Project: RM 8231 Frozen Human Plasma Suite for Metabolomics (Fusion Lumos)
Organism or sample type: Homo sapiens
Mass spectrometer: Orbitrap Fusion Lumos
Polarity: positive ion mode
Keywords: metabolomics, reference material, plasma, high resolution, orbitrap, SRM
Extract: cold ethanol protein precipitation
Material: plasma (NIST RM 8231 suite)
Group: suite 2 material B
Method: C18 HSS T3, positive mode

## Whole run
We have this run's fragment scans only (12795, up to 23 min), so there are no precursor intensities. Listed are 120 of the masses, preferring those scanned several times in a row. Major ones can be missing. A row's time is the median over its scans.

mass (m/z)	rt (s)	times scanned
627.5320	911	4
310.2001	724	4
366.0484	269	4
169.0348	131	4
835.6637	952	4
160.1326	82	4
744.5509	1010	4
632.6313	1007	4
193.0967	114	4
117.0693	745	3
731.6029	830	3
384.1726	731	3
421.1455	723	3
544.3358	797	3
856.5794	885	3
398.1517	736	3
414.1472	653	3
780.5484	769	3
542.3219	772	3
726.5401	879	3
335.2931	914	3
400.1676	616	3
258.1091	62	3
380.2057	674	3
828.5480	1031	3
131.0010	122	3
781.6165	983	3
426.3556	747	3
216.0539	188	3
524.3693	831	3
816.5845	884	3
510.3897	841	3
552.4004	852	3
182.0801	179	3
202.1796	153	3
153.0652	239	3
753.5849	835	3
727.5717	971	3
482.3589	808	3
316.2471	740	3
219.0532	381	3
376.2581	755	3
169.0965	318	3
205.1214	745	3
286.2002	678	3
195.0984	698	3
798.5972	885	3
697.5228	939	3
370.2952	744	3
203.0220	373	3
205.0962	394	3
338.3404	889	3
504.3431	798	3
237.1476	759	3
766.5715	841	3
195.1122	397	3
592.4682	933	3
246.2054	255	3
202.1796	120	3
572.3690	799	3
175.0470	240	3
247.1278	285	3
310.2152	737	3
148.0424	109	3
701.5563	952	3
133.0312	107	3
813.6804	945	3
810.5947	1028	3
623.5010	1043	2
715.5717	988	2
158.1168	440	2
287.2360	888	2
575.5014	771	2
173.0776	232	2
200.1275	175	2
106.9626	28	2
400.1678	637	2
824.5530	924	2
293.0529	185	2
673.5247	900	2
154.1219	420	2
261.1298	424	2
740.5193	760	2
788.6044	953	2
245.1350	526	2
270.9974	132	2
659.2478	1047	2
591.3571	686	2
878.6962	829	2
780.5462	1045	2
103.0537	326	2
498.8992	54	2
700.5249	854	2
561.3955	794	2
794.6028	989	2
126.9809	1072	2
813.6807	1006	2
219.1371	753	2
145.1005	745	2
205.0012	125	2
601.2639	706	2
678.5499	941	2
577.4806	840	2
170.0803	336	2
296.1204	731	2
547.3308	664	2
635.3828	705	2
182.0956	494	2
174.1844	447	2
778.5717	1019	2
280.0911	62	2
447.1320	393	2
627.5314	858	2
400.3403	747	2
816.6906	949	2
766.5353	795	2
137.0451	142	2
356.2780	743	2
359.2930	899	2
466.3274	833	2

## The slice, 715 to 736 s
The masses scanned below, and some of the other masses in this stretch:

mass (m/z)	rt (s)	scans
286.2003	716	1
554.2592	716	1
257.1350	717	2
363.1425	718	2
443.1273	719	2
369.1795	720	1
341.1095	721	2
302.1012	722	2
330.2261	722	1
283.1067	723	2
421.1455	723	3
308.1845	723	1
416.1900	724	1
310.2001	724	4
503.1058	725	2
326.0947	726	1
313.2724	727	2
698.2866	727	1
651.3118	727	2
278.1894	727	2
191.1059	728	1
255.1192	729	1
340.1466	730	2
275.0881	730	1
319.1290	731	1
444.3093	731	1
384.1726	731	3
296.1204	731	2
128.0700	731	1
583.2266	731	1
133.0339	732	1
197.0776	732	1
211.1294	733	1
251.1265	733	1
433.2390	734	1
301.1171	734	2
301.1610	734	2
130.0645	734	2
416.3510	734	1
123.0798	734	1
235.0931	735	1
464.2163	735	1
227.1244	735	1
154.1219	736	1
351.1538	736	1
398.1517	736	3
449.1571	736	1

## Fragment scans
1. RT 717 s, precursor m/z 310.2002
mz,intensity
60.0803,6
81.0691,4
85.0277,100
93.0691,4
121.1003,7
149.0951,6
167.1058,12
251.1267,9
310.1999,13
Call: acylcarnitine; CAR 10:3; C17H27NO4; [M+H]+.
Assigned peaks:
  60.0803 = C3H10N+
  81.0691 = C6H9+
  85.0277 = C4H5O2+
  93.0691 = C7H9+
  121.1003 = C9H13+
  149.0951 = C10H13O+
  167.1058 = C10H15O2+
  251.1267 = C14H19O4+ loss of C3H9N
  310.1999 = precursor

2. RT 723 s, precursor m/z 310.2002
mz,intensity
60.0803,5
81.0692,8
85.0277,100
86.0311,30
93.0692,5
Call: The ion is C17H28NO4+. Confidence 0.95. Likely class: Fatty Acyls.
Assigned peaks:
  60.0803 = C3H10N+
  81.0692 = C6H9+
  85.0277 = C4H5O2+
  93.0692 = C7H9+

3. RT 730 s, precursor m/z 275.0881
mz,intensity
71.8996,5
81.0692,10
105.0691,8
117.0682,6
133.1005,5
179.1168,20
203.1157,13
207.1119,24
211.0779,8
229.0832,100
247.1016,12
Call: By mass alone: 133.1005 C10H13+, 105.0691 C8H9+, 81.0692 C6H9+.

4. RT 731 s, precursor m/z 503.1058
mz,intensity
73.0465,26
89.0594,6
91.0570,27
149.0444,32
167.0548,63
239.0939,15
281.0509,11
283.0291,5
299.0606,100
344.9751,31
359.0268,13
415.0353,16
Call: By mass alone: 167.0548 C6H7N4O2+, 149.0444 C6H5N4O+, 89.0594 C4H9O2+.

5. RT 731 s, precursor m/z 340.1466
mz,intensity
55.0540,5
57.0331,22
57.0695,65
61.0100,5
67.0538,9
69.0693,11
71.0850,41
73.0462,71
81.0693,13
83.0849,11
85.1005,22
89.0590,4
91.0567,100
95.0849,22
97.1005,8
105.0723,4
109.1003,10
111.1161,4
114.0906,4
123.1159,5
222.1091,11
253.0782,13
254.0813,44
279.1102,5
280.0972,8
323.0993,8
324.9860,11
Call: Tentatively Quetiapine Hydroxy Impurity, OCCN1CCN(C2=Nc3ccccc3Sc3ccccc32)CC1 (C19H21N3OS, [M+H]+). Confidence 0.64. Likely class: Benzothiazepines. This scan alone may not settle the call.
Assigned peaks:
  55.0540 = C4H7+
  57.0331 = C3H5O+
  57.0695 = C4H9+
  61.0100 = C2H5S+
  67.0538 = C5H7+
  69.0693 = C5H9+
  71.0850 = C5H11+
  81.0693 = C6H9+
  83.0849 = C6H11+
  85.1005 = C6H13+
  91.0567 = C4H11S+
  95.0849 = C7H11+
  97.1005 = C7H13+
  105.0723 = C5H13S+
  109.1003 = C8H13+
  111.1161 = C8H15+
  114.0906 = C6H12NO+
  123.1159 = C9H15+
  253.0782 = C15H13N2S+ loss of C4H9NO
Structure candidates for C19H21N3OS [M+H]+, most likely first:
  Quetiapine Hydroxy Impurity, OCCN1CCN(C2=Nc3ccccc3Sc3ccccc32)CC1 64%
  [CH2-][S+]1C2=C(C=C=C2)C(N2CCN(CCO)CC2)=Nc2ccccc21 (in silico) 3%
  other 33%

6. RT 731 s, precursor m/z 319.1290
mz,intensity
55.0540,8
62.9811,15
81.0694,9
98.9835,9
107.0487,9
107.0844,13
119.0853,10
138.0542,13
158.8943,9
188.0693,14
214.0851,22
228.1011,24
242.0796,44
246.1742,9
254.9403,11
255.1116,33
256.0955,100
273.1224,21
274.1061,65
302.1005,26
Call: The ion is C16H19N2O5+. Confidence 0.99.
Assigned peaks:
  55.0540 = C4H7+
  81.0694 = C6H9+
  107.0487 = C7H7O+
  107.0844 = C8H11+
  119.0853 = C9H11+
  138.0542 = C7H8NO2+
  188.0693 = C11H10NO2+
  214.0851 = C13H12NO2+
  228.1011 = C14H14NO2+ loss of C2H5NO3
  242.0796 = C14H12NO3+ loss of C2H7NO2
  255.1116 = C15H15N2O2+ loss of CH2O2 + H2O
  256.0955 = C15H14NO3+ loss of CH5NO2
  274.1061 = C15H16NO4+ loss of CH3NO
  302.1005 = C16H16NO5+ loss of NH3

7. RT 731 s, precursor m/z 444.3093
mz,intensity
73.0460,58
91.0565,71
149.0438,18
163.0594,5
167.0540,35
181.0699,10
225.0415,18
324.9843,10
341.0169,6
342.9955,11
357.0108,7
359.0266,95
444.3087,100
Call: Likely siloxane background ion. Confidence 0.95.

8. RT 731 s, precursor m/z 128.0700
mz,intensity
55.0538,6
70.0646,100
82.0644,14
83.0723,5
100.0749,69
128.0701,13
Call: The ion is C6H10NO2+. Confidence 0.99.
Assigned peaks:
  55.0538 = C4H7+ loss of C2H3NO2
  70.0646 = C4H8N+ loss of C2H2O2
  82.0644 = C5H8N+ loss of CH2O2
  100.0749 = C5H10NO+ loss of CO
  128.0701 = precursor
Structure candidates for C6H9NO2 [M+H]+, most likely first:
  5,6,7,7a-tetrahydro-3H-pyrrolo[1,2-c][1,3]oxazol-1-one, O=C1OCN2CCCC12 21%
  other 79%

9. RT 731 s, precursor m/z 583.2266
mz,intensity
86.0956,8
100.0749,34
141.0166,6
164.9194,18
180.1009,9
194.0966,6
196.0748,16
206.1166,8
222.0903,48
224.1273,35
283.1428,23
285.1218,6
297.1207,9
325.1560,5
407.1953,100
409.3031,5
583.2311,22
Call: Likely formula C30H34N2O10 ([M+H]+, ion C30H35N2O10+). Confidence 0.98.
Assigned peaks:
  86.0956 = C5H12N+
  100.0749 = C5H10NO+
  141.0166 = C6H5O4+
  180.1009 = C10H14NO2+
  196.0748 = C13H10NO+
  206.1166 = C12H16NO2+
  222.0903 = C15H12NO+
  224.1273 = C12H18NO3+
  283.1428 = C17H19N2O2+
  285.1218 = C16H17N2O3+
  297.1207 = C17H17N2O3+
  325.1560 = C24H21O+
  583.2311 = precursor

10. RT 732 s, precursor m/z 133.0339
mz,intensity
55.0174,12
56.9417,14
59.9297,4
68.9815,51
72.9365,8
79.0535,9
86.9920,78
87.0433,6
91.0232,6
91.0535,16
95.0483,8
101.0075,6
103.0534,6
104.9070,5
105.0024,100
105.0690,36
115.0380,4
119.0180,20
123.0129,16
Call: Probably not a sample metabolite as such: magnesium adduct ion, MgC3H9O4+. Confidence 0.97.

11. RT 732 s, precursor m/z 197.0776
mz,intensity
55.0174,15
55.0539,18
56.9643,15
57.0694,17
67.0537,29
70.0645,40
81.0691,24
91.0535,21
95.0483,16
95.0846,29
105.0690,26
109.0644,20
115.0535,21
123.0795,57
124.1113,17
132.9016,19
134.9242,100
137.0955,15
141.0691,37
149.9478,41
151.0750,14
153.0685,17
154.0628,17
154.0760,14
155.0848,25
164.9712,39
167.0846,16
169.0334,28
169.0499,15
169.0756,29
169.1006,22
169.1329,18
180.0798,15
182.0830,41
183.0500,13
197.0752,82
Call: By mass alone: 95.0846 C7H11+, 81.0691 C6H9+, 67.0537 C5H7+, 57.0694 C4H9+, 55.0539 C4H7+, 55.0174 C3H3O+.

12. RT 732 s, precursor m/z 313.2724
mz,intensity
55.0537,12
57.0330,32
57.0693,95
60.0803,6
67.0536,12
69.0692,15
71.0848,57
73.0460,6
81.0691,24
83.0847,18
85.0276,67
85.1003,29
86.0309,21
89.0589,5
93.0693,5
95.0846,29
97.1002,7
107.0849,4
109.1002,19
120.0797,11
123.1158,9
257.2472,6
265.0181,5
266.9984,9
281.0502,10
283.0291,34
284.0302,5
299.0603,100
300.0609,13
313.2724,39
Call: By mass alone: 123.1158 C9H15+, 109.1002 C8H13+, 97.1002 C7H13+, 95.0846 C7H11+, 85.1003 C6H13+, 85.0276 C4H5O2+, 83.0847 C6H11+, 81.0691 C6H9+, 71.0848 C5H11+, 69.0692 C5H9+, 67.0536 C5H7+, 60.0803 C3H10N+, 57.0693 C4H9+, 57.0330 C3H5O+, 55.0537 C4H7+. Often a marker: 85.0276 (the acylcarnitine marker); isomers are possible.

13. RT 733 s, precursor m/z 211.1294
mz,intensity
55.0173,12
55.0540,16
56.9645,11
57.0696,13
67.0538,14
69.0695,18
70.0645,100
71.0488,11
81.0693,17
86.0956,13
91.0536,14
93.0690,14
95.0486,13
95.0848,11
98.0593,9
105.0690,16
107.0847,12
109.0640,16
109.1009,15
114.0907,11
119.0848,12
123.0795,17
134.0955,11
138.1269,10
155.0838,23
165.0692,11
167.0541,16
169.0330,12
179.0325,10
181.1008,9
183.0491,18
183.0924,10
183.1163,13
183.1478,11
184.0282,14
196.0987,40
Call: By mass alone: 138.1269 C9H16N+, 134.0955 C9H12N+, 86.0956 C5H12N+, 71.0488 C4H7O+, 69.0695 C5H9+, 57.0696 C4H9+, 55.0540 C4H7+.

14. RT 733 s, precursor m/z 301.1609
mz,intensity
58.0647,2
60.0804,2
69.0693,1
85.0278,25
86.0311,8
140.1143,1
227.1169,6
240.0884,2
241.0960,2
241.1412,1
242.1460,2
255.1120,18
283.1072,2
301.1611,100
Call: By mass alone: 85.0278 C4H5O2+, 69.0693 C5H9+, 60.0804 C3H10N+, 58.0647 C3H8N+. Often a marker: 85.0278 (the acylcarnitine marker); isomers are possible.

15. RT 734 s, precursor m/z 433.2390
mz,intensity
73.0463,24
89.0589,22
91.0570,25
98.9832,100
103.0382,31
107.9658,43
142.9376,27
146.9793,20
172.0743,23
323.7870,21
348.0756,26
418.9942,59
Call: By mass alone: 103.0382 C4H7O3+, 89.0589 C4H9O2+. Often a marker: 89.0589 (polyethylene glycol unit); isomers are possible.

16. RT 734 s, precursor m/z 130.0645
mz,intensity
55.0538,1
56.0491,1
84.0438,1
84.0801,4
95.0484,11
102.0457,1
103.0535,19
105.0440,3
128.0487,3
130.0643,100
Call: The ion is C9H8N+.

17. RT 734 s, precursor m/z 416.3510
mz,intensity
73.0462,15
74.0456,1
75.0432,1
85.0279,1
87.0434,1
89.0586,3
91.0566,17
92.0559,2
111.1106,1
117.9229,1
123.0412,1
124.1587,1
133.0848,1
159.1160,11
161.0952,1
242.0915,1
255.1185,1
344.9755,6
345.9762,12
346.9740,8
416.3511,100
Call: By mass alone: 159.1160 C12H15+, 133.0848 C6H13O3+, 89.0586 C4H9O2+, 87.0434 C4H7O2+, 85.0279 C4H5O2+, 75.0432 C3H7O2+. Often a marker: 89.0586 (polyethylene glycol unit); isomers are possible.

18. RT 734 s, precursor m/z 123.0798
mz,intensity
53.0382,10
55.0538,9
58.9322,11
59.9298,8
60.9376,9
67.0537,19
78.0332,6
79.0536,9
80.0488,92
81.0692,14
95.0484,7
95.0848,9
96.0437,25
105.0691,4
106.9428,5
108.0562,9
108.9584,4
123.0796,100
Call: The ion is C8H11O+. This scan alone may not settle the call.

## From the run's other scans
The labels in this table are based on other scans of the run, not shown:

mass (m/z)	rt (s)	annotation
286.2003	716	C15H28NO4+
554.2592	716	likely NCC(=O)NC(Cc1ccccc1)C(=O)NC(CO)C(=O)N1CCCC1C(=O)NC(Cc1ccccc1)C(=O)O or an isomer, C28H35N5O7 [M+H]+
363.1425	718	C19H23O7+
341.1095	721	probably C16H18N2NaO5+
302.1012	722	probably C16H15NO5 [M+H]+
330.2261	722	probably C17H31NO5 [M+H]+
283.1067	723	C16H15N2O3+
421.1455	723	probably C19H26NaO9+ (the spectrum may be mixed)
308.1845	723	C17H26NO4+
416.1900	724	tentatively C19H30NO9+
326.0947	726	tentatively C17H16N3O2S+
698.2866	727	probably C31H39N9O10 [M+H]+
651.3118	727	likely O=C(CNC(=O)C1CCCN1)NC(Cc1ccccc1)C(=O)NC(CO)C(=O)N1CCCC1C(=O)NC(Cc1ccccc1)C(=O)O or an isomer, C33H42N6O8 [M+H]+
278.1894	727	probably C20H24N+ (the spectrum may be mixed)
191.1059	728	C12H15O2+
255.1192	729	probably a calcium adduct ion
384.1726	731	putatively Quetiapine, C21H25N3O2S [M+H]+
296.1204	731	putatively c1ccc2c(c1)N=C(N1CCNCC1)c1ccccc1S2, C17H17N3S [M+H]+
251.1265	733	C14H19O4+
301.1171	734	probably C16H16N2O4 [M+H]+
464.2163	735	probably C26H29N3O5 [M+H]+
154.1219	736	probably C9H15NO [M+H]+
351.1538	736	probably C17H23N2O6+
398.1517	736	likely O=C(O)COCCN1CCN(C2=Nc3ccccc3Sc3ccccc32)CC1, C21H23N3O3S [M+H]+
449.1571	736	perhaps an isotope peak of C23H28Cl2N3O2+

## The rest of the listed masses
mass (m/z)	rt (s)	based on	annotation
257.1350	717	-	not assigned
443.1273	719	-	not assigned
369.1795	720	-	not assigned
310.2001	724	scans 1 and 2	CAR 10:3, C17H27NO4 [M+H]+
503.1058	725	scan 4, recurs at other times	not assigned (perhaps background, or a peak's tail)
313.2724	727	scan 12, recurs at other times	not assigned (perhaps background, or a peak's tail)
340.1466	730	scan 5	tentatively Quetiapine Hydroxy Impurity, C19H21N3OS [M+H]+
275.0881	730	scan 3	not assigned
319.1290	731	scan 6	C16H19N2O5+
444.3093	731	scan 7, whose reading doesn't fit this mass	not assigned
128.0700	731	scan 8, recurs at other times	C6H10NO2+ (perhaps background, or a peak's tail)
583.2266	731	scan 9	probably C30H34N2O10 [M+H]+
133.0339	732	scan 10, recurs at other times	probably a magnesium adduct ion (perhaps background, or a peak's tail)
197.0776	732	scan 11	not assigned
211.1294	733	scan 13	not assigned
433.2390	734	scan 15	not assigned
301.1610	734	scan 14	not assigned
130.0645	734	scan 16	probably C9H8N+
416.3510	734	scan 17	not assigned
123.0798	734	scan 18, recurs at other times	probably C8H11O+ (perhaps background, or a peak's tail)
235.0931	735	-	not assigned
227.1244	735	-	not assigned